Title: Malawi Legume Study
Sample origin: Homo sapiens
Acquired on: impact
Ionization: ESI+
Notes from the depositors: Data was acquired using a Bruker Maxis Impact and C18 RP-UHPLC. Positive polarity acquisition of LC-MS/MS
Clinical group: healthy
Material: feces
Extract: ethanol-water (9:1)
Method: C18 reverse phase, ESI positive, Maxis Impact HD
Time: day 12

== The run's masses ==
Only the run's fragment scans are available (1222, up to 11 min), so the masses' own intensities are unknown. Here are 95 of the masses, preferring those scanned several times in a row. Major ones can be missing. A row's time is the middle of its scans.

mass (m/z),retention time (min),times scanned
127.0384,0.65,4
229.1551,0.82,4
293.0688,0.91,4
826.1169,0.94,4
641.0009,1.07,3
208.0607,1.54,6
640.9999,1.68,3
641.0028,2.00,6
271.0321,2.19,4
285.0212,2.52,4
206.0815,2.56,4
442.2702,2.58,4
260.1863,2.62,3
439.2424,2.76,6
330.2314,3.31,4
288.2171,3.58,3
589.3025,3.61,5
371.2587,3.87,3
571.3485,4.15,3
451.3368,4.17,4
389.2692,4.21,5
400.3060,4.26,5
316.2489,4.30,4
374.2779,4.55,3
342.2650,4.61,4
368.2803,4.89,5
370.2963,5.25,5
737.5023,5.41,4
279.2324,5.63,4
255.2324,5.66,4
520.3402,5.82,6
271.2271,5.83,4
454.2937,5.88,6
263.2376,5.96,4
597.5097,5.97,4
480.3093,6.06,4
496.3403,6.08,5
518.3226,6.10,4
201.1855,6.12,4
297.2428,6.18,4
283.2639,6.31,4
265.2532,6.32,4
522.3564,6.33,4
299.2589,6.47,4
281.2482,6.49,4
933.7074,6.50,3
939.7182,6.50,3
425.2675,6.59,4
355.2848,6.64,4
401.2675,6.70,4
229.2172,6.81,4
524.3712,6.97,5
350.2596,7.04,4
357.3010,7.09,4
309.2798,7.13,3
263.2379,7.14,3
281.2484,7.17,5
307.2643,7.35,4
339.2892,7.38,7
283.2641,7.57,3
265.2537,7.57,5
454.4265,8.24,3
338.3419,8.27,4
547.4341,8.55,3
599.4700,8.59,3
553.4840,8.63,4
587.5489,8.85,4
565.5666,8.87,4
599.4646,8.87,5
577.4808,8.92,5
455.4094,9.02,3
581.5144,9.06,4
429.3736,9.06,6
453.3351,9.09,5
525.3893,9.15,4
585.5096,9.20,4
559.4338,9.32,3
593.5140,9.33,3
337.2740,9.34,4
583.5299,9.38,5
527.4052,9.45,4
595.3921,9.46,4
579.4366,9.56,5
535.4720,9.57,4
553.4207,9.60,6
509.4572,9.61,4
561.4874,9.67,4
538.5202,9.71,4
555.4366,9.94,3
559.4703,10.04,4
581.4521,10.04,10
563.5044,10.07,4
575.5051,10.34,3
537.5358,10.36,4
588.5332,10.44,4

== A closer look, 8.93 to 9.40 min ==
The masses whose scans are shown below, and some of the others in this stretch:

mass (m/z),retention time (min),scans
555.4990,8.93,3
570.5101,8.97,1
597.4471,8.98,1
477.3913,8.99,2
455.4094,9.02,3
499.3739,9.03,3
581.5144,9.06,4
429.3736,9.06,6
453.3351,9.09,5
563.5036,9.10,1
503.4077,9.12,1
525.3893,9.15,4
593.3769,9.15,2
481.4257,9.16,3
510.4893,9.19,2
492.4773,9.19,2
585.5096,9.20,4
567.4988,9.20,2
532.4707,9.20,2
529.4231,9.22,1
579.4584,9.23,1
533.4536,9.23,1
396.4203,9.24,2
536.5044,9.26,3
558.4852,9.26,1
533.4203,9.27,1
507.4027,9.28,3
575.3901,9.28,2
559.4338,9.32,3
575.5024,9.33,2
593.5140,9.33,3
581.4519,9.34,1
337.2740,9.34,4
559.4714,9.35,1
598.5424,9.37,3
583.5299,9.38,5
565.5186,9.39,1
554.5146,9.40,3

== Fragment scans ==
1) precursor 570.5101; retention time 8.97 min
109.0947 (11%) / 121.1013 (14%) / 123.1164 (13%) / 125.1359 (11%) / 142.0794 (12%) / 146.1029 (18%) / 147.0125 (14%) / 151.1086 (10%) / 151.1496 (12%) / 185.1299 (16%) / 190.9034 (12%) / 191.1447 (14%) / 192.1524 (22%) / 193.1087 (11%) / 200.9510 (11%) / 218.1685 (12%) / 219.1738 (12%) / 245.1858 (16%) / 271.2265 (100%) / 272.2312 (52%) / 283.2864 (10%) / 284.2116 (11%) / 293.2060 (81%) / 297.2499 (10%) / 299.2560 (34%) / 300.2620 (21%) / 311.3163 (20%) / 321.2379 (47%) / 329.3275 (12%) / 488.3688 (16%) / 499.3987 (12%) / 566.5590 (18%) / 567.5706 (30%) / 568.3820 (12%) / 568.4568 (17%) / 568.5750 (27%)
Likely formula C34H64O5 ([M+NH4]+, ion C34H68NO5+). Much of the strong signal is not assigned to this ion.

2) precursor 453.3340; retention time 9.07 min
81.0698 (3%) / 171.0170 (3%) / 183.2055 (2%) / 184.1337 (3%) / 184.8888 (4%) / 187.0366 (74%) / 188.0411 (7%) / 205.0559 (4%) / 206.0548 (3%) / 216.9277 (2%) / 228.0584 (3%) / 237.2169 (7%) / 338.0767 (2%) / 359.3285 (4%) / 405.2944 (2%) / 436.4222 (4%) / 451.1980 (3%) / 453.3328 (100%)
Tentative composition C28H46NaO3+. This scan alone may not settle the call.
Peak formulas, by exact mass:
187.0366: C9H8NaO3+
453.3328: C28H46NaO3+ (precursor)

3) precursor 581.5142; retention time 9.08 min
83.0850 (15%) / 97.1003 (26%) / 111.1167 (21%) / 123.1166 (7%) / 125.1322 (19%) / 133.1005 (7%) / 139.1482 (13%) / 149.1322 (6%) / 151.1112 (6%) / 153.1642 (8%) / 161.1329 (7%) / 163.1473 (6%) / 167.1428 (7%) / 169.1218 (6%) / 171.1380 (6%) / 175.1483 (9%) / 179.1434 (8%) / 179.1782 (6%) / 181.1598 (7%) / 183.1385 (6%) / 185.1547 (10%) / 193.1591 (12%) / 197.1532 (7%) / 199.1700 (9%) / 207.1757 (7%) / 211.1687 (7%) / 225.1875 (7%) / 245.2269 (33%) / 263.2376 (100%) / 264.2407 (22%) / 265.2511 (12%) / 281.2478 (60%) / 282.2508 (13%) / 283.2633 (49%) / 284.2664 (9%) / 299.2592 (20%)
[M+H]+ of C36H68O5; a weak lead is 12-[(Z,12R)-12-hydroxyoctadec-9-enoyl]oxyoctadecanoic acid, CCCCCCC(O)CC=CCCCCCCCC(=O)OC(CCCCCC)CCCCCCCCCCC(=O)O or something close to it.
Peak formulas, by exact mass:
83.0850: C6H11+
97.1003: C7H13+
111.1167: C8H15+
123.1166: C9H15+
125.1322: C9H17+
133.1005: C10H13+
139.1482: C10H19+
149.1322: C11H17+
151.1112: C10H15O+
153.1642: C11H21+
161.1329: C12H17+
163.1473: C12H19+
167.1428: C11H19O+
169.1218: C10H17O2+
171.1380: C10H19O2+
175.1483: C13H19+
179.1434: C12H19O+
183.1385: C11H19O2+
193.1591: C13H21O+
197.1532: C12H21O2+
199.1700: C12H23O2+
211.1687: C13H23O2+
245.2269: C18H29+
263.2376: C18H31O+
265.2511: C18H33O+
281.2478: C18H33O2+
283.2633: C18H35O2+
299.2592: C18H35O3+
Ranked candidates for C36H68O5 [M+H]+:
12-[(Z,12R)-12-hydroxyoctadec-9-enoyl]oxyoctadecanoic acid, CCCCCCC(O)CC=CCCCCCCCC(=O)OC(CCCCCC)CCCCCCCCCCC(=O)O (0.24)
not listed (0.76)

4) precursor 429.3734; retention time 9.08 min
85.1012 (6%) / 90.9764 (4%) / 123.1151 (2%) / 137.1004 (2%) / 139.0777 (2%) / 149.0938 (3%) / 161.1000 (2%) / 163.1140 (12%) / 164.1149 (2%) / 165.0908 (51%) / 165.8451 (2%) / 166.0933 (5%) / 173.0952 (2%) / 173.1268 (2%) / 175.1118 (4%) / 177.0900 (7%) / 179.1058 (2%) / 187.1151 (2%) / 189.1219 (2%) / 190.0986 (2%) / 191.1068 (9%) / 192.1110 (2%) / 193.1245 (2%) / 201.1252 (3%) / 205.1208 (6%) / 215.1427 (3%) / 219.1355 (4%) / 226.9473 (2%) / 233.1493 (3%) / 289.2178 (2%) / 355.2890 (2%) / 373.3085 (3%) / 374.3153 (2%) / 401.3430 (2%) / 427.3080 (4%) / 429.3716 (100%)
Ion formula C29H49O2+; adduct and structure open. This scan alone may not settle the call.
Peak formulas, by exact mass:
85.1012: C6H13+
165.0908: C10H13O2+
173.0952: C12H13O+
175.1118: C12H15O+
177.0900: C11H13O2+
191.1068: C12H15O2+
215.1427: C15H19O+
373.3085: C25H41O2+ (loss of C4H8)
401.3430: C27H45O2+ (loss of C2H4)
429.3716: C29H49O2+ (precursor)

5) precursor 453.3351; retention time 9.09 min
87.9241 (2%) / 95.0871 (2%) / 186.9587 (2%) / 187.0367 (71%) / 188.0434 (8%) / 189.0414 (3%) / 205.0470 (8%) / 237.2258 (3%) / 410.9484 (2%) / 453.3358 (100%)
Tentative composition C30H45O3+. This scan alone may not settle the call.

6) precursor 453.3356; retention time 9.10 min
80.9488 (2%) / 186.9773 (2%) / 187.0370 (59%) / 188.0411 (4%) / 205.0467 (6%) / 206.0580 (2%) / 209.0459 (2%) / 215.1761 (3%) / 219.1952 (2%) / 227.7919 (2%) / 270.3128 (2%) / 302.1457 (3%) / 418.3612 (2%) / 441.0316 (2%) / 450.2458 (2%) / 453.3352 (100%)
Tentative composition C30H45O3+. This scan alone may not settle the call.

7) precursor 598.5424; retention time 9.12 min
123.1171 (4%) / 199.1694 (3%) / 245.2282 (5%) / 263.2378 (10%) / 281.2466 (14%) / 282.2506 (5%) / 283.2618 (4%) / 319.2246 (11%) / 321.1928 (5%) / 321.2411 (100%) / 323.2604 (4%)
Tentative composition C36H72NO5+.
Peak formulas, by exact mass:
263.2378: C18H31O+
281.2466: C18H33O2+
283.2618: C18H35O2+
321.2411: C20H33O3+
Ranked candidates for C36H68O5 [M+NH4]+:
12-[(Z,12R)-12-hydroxyoctadec-9-enoyl]oxyoctadecanoic acid, CCCCCCC(O)CC=CCCCCCCCC(=O)OC(CCCCCC)CCCCCCCCCCC(=O)O (0.06)
10-[(E)-17-carboxyheptadec-6-en-9-yl]oxyoctadecanoic acid, CCCCCC=CCC(CCCCCCCCC(=O)O)OC(CCCCCCCC)CCCCCCCCC(=O)O (0.04)
[(Z,12R)-12-hydroxyoctadec-9-enoyl] 12-hydroxyoctadecanoate, CCCCCCC(O)CC=CCCCCCCCC(=O)OC(=O)CCCCCCCCCCC(O)CCCCCC (0.04)
not listed (0.86)

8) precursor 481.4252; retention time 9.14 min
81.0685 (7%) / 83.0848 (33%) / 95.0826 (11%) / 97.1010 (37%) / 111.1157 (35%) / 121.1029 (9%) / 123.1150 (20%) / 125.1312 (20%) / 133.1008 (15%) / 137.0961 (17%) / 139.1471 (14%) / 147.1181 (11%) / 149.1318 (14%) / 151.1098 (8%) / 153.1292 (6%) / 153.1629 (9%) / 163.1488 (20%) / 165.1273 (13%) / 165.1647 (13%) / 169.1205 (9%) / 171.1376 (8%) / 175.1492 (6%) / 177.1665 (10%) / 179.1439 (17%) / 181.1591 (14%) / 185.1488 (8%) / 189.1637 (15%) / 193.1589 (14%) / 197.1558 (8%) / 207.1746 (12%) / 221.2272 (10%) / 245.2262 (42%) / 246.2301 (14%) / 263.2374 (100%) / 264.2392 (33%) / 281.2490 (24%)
Likely formula C30H56O4 ([M+H]+, ion C30H57O4+).
Peak formulas, by exact mass:
83.0848: C6H11+
97.1010: C7H13+
133.1008: C10H13+
137.0961: C9H13O+
139.1471: C10H19+
149.1318: C11H17+
153.1629: C11H21+
163.1488: C12H19+
165.1273: C11H17O+
171.1376: C10H19O2+
181.1591: C12H21O+
189.1637: C14H21+
193.1589: C13H21O+
207.1746: C14H23O+
221.2272: C16H29+
245.2262: C18H29+
263.2374: C18H31O+
Ranked candidates for C30H56O4 [M+H]+:
dodecanoyl (Z,12R)-12-hydroxyoctadec-9-enoate, CCCCCCCCCCCC(=O)OC(=O)CCCCCCCC=CCC(O)CCCCCC (0.06)
CCCCCCCCCCOC(=O)CCCCCCCC=CCC(CCCCCC)OC(C)=O (in silico) (0.04)
not listed (0.90)

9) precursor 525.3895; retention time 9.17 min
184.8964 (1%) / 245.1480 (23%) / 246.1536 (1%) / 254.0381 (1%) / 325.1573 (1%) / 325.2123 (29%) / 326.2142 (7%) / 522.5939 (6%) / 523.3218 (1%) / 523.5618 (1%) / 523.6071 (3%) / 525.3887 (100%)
Elutes with scan 8, and together they fit one molecule, C30H56O4, as [M+H]+ there and [M+2Na-H]+ here. Without that clue: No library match. Ranked ion formulas (unconfirmed): C29H53N2O6+, score 0.15.

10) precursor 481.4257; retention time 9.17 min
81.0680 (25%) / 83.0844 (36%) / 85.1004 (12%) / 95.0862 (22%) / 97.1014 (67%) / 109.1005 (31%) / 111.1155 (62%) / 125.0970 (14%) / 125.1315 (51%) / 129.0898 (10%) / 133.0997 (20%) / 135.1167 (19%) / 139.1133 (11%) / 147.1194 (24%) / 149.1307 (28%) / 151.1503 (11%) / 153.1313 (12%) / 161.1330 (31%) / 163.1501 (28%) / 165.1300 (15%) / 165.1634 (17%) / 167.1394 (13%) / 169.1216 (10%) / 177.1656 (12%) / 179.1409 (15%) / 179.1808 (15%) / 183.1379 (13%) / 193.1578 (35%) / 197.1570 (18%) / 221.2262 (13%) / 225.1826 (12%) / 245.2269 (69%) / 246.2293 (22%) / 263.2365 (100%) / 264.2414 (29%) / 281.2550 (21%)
Likely formula C30H56O4 ([M+H]+, ion C30H57O4+).
Peak formulas, by exact mass:
85.1004: C6H13+
95.0862: C7H11+
97.1014: C7H13+
109.1005: C8H13+
125.0970: C8H13O+
125.1315: C9H17+
135.1167: C10H15+
161.1330: C12H17+
165.1634: C12H21+
169.1216: C10H17O2+
183.1379: C11H19O2+
193.1578: C13H21O+
221.2262: C16H29+
245.2269: C18H29+
263.2365: C18H31O+
Ranked candidates for C30H56O4 [M+H]+:
dodecanoyl (Z,12R)-12-hydroxyoctadec-9-enoate, CCCCCCCCCCCC(=O)OC(=O)CCCCCCCC=CCC(O)CCCCCC (0.06)
CCCCCCCCCCOC(=O)CCCCCCCC=CCC(CCCCCC)OC(C)=O (in silico) (0.04)
not listed (0.90)

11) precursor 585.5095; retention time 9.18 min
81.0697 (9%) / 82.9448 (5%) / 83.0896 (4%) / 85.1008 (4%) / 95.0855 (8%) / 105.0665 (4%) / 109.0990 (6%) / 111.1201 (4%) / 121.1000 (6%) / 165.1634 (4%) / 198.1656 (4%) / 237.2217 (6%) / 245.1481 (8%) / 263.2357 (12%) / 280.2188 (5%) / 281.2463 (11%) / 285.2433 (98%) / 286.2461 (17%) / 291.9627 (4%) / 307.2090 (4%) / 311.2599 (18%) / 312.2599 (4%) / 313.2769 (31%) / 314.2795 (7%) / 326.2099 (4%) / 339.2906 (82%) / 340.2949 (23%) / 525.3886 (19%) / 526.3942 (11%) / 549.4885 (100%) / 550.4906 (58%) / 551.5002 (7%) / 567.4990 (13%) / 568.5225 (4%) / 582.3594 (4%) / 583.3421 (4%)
Tentative composition C35H69O6+.
Peak formulas, by exact mass:
81.0697: C6H9+
85.1008: C6H13+
95.0855: C7H11+
237.2217: C16H29O+
263.2357: C18H31O+
281.2463: C18H33O2+
285.2433: C17H33O3+
339.2906: C21H39O3+
549.4885: C35H65O4+ (loss of 2 H2O)
567.4990: C35H67O5+ (loss of H2O)

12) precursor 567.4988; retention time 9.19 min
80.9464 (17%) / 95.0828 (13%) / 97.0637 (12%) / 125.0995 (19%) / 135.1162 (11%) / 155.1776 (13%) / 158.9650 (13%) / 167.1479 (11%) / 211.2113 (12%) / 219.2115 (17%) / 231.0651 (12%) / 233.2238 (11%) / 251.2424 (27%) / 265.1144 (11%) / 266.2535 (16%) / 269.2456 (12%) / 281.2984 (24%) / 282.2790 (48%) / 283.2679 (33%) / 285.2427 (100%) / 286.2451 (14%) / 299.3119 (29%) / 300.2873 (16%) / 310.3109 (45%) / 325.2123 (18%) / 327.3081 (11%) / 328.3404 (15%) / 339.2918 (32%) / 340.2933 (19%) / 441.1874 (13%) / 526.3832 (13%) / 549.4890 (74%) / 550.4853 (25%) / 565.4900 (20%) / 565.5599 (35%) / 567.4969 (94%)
Ion formula C35H67O5+; adduct and structure open. Much of the strong signal is not assigned to this ion.

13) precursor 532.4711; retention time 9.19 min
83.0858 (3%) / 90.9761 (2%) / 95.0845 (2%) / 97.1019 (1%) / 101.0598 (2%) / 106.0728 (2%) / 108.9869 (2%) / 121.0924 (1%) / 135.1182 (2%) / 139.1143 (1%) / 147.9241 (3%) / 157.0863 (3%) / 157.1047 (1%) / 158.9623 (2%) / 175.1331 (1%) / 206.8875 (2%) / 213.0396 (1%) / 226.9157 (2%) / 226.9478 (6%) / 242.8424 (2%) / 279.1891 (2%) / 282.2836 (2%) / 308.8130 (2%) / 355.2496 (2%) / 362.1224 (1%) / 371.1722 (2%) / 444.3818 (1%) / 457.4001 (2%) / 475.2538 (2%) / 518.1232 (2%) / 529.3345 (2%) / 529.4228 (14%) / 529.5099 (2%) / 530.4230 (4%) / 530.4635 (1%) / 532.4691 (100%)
Tentative composition C32H63NNaO3+. Another ion of the same compound would help confirm this.

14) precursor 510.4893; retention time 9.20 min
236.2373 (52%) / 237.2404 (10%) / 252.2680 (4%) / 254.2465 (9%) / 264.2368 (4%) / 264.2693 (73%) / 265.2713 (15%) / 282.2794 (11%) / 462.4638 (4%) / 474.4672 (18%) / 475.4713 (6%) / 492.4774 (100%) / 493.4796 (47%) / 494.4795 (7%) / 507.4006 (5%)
ceramide; Cer 32:1;O2; C32H63NO3; [M+H]+.
Peak formulas, by exact mass:
236.2373: C16H30N+
252.2680: C17H34N+
254.2465: C16H32NO+
264.2693: C18H34N+
282.2794: C18H36NO+
474.4672: C32H60NO+ (loss of 2 H2O)
492.4774: C32H62NO2+ (loss of H2O)

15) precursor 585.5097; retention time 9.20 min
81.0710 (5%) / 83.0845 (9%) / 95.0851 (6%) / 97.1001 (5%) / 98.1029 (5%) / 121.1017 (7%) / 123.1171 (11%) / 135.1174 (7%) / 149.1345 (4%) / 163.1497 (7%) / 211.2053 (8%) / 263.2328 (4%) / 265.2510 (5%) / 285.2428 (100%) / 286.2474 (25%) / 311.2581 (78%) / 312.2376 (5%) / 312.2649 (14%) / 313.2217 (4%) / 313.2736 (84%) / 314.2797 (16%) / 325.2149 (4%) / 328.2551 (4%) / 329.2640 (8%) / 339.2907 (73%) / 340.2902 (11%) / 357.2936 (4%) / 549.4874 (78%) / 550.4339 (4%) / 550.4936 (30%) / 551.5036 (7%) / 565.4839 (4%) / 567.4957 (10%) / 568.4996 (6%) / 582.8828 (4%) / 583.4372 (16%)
Tentative composition C35H69O6+.
Peak formulas, by exact mass:
83.0845: C6H11+
95.0851: C7H11+
121.1017: C9H13+
123.1171: C9H15+
135.1174: C10H15+
211.2053: C14H27O+
265.2510: C18H33O+
285.2428: C17H33O3+
311.2581: C19H35O3+
313.2736: C19H37O3+
339.2907: C21H39O3+
549.4874: C35H65O4+ (loss of 2 H2O)
567.4957: C35H67O5+ (loss of H2O)

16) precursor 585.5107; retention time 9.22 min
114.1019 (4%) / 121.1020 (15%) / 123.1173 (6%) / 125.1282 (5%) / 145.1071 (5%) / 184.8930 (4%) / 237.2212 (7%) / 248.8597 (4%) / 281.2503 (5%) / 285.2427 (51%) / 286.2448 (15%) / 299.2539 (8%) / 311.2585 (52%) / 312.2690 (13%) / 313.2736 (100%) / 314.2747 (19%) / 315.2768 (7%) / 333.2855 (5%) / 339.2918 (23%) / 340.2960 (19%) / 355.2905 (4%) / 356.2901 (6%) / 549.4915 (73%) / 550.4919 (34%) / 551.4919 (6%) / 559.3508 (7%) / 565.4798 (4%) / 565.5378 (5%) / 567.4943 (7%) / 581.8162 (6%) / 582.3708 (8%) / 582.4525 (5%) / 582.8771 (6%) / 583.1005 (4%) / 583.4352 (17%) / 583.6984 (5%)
Tentative composition C35H69O6+. Another ion of the same compound would help confirm this.
Peak formulas, by exact mass:
121.1020: C9H13+
123.1173: C9H15+
237.2212: C16H29O+
285.2427: C17H33O3+
311.2585: C19H35O3+
313.2736: C19H37O3+

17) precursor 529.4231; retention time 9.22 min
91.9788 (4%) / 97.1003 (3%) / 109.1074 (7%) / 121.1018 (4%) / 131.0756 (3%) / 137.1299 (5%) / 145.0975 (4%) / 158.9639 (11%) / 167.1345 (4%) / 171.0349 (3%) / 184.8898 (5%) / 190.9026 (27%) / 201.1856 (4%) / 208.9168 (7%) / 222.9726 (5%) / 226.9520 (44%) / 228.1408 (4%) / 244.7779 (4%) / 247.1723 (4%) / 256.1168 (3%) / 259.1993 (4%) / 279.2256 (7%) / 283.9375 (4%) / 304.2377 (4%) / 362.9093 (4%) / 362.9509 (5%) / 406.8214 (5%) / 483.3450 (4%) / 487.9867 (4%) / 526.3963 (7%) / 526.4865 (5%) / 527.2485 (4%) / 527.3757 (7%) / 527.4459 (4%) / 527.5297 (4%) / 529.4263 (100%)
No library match. No formula scored well. Low-mass fragments fit 121.1018 C9H13+, 97.1003 C7H13+.

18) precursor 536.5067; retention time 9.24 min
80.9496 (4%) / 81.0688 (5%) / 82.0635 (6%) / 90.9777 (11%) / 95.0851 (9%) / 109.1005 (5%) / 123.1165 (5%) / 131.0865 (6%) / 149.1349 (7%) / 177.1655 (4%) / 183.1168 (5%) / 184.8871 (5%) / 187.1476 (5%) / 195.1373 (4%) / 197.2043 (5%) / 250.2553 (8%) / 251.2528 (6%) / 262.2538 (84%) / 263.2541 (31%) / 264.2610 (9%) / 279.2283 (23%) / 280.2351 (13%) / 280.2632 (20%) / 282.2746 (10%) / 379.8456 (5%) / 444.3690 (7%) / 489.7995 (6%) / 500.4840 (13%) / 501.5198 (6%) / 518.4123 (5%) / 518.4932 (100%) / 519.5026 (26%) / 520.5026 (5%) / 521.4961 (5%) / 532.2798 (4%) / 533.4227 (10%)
Likely formula C34H65NO3 ([M+H]+, ion C34H66NO3+).
Peak formulas, by exact mass:
81.0688: C6H9+
95.0851: C7H11+
109.1005: C8H13+
123.1165: C9H15+
183.1168: C14H15+
187.1476: C14H19+
195.1373: C12H19O2+
262.2538: C18H32N+
280.2632: C18H34NO+
500.4840: C34H62NO+ (loss of 2 H2O)
518.4932: C34H64NO2+ (loss of H2O)

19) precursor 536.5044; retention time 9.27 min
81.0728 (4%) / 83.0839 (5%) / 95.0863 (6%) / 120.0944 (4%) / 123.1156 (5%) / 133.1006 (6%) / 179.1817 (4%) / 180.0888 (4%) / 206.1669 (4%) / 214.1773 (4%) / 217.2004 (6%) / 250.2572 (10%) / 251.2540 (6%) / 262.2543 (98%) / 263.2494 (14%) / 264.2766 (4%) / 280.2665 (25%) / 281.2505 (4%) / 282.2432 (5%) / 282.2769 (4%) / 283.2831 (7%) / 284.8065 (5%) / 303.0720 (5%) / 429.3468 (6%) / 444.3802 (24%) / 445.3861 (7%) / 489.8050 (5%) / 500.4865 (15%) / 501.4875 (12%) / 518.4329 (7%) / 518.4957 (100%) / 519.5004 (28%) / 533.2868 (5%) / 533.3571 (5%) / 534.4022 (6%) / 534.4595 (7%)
Ion formula C34H66NO3+; adduct and structure open.

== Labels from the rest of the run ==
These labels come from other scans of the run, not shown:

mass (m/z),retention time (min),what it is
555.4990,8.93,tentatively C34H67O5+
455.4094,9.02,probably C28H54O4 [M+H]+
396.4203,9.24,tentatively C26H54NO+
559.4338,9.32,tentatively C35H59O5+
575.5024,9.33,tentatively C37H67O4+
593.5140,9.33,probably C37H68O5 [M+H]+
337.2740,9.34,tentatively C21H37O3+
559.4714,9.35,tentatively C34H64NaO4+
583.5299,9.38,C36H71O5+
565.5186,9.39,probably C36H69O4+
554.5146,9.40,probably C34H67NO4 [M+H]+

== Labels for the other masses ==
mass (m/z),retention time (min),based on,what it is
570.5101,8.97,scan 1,probably C34H64O5 [M+NH4]+ (the spectrum may be mixed)
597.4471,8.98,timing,probably [M+2Na-H]+ of the molecule that gives 570.5101 (C34H64O5)
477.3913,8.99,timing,probably [M+Na]+ of the molecule that gives 455.4094 (C28H54O4)
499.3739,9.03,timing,probably [M+2Na-H]+ of the molecule that gives 455.4094 (C28H54O4)
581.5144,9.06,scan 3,"tentatively 12-[(Z,12R)-12-hydroxyoctadec-9-enoyl]oxyoctadecanoic acid or an isomer, C36H68O5 [M+H]+"
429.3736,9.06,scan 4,probably C29H49O2+
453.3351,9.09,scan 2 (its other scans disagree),tentatively C28H46NaO3+
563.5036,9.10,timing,probably [M+H-H2O]+ of the molecule that gives 581.5144 (C36H68O5)
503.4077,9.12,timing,probably [M+Na]+ of the molecule that gives 481.4257 (C30H56O4)
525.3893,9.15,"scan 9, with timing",probably [M+2Na-H]+ of the molecule that gives 481.4257 (C30H56O4)
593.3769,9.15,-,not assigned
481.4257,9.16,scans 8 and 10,probably C30H56O4 [M+H]+
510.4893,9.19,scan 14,"Cer 32:1;O2, C32H63NO3 [M+H]+"
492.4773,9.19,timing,probably [M+H-H2O]+ of the molecule that gives 510.4893 (Cer 32:1;O2)
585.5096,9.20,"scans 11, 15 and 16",tentatively C35H69O6+
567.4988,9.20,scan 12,probably C35H67O5+ (the spectrum may be mixed)
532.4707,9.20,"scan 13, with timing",probably [M+Na]+ of the molecule that gives 510.4893 (Cer 32:1;O2)
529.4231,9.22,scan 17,not assigned
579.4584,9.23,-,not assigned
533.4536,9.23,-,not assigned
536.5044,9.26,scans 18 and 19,probably C34H65NO3 [M+H]+
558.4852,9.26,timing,probably [M+Na]+ of the molecule that gives 536.5044 (C34H65NO3)
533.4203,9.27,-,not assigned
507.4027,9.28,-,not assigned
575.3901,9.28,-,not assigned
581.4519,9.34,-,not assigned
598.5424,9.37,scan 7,tentatively C36H72NO5+

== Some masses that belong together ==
- At 8.97 min, 2 masses probably come from one molecule, C34H64O5: 570.5101 [M+NH4]+ and 597.4471 [M+2Na-H]+.
- At 9.02 min, 3 masses probably come from one molecule, C28H54O4: 455.4094 [M+H]+, 477.3913 [M+Na]+ and 499.3739 [M+2Na-H]+.
- At 9.06 min, 2 masses probably come from one molecule, tentatively 12-[(Z,12R)-12-hydroxyoctadec-9-enoyl]oxyoctadecanoic acid or an isomer (C36H68O5): 581.5144 [M+H]+ and 563.5036 [M+H-H2O]+.
- At 9.16 min, 3 masses probably come from one molecule, C30H56O4: 481.4257 [M+H]+, 503.4077 [M+Na]+ and 525.3893 [M+2Na-H]+.
- At 9.19 min, 3 masses probably come from one molecule, Cer 32:1;O2 (C32H63NO3): 510.4893 [M+H]+, 532.4707 [M+Na]+ and 492.4773 [M+H-H2O]+.
- At 9.26 min, 2 masses probably come from one molecule, C34H65NO3: 536.5044 [M+H]+ and 558.4852 [M+Na]+.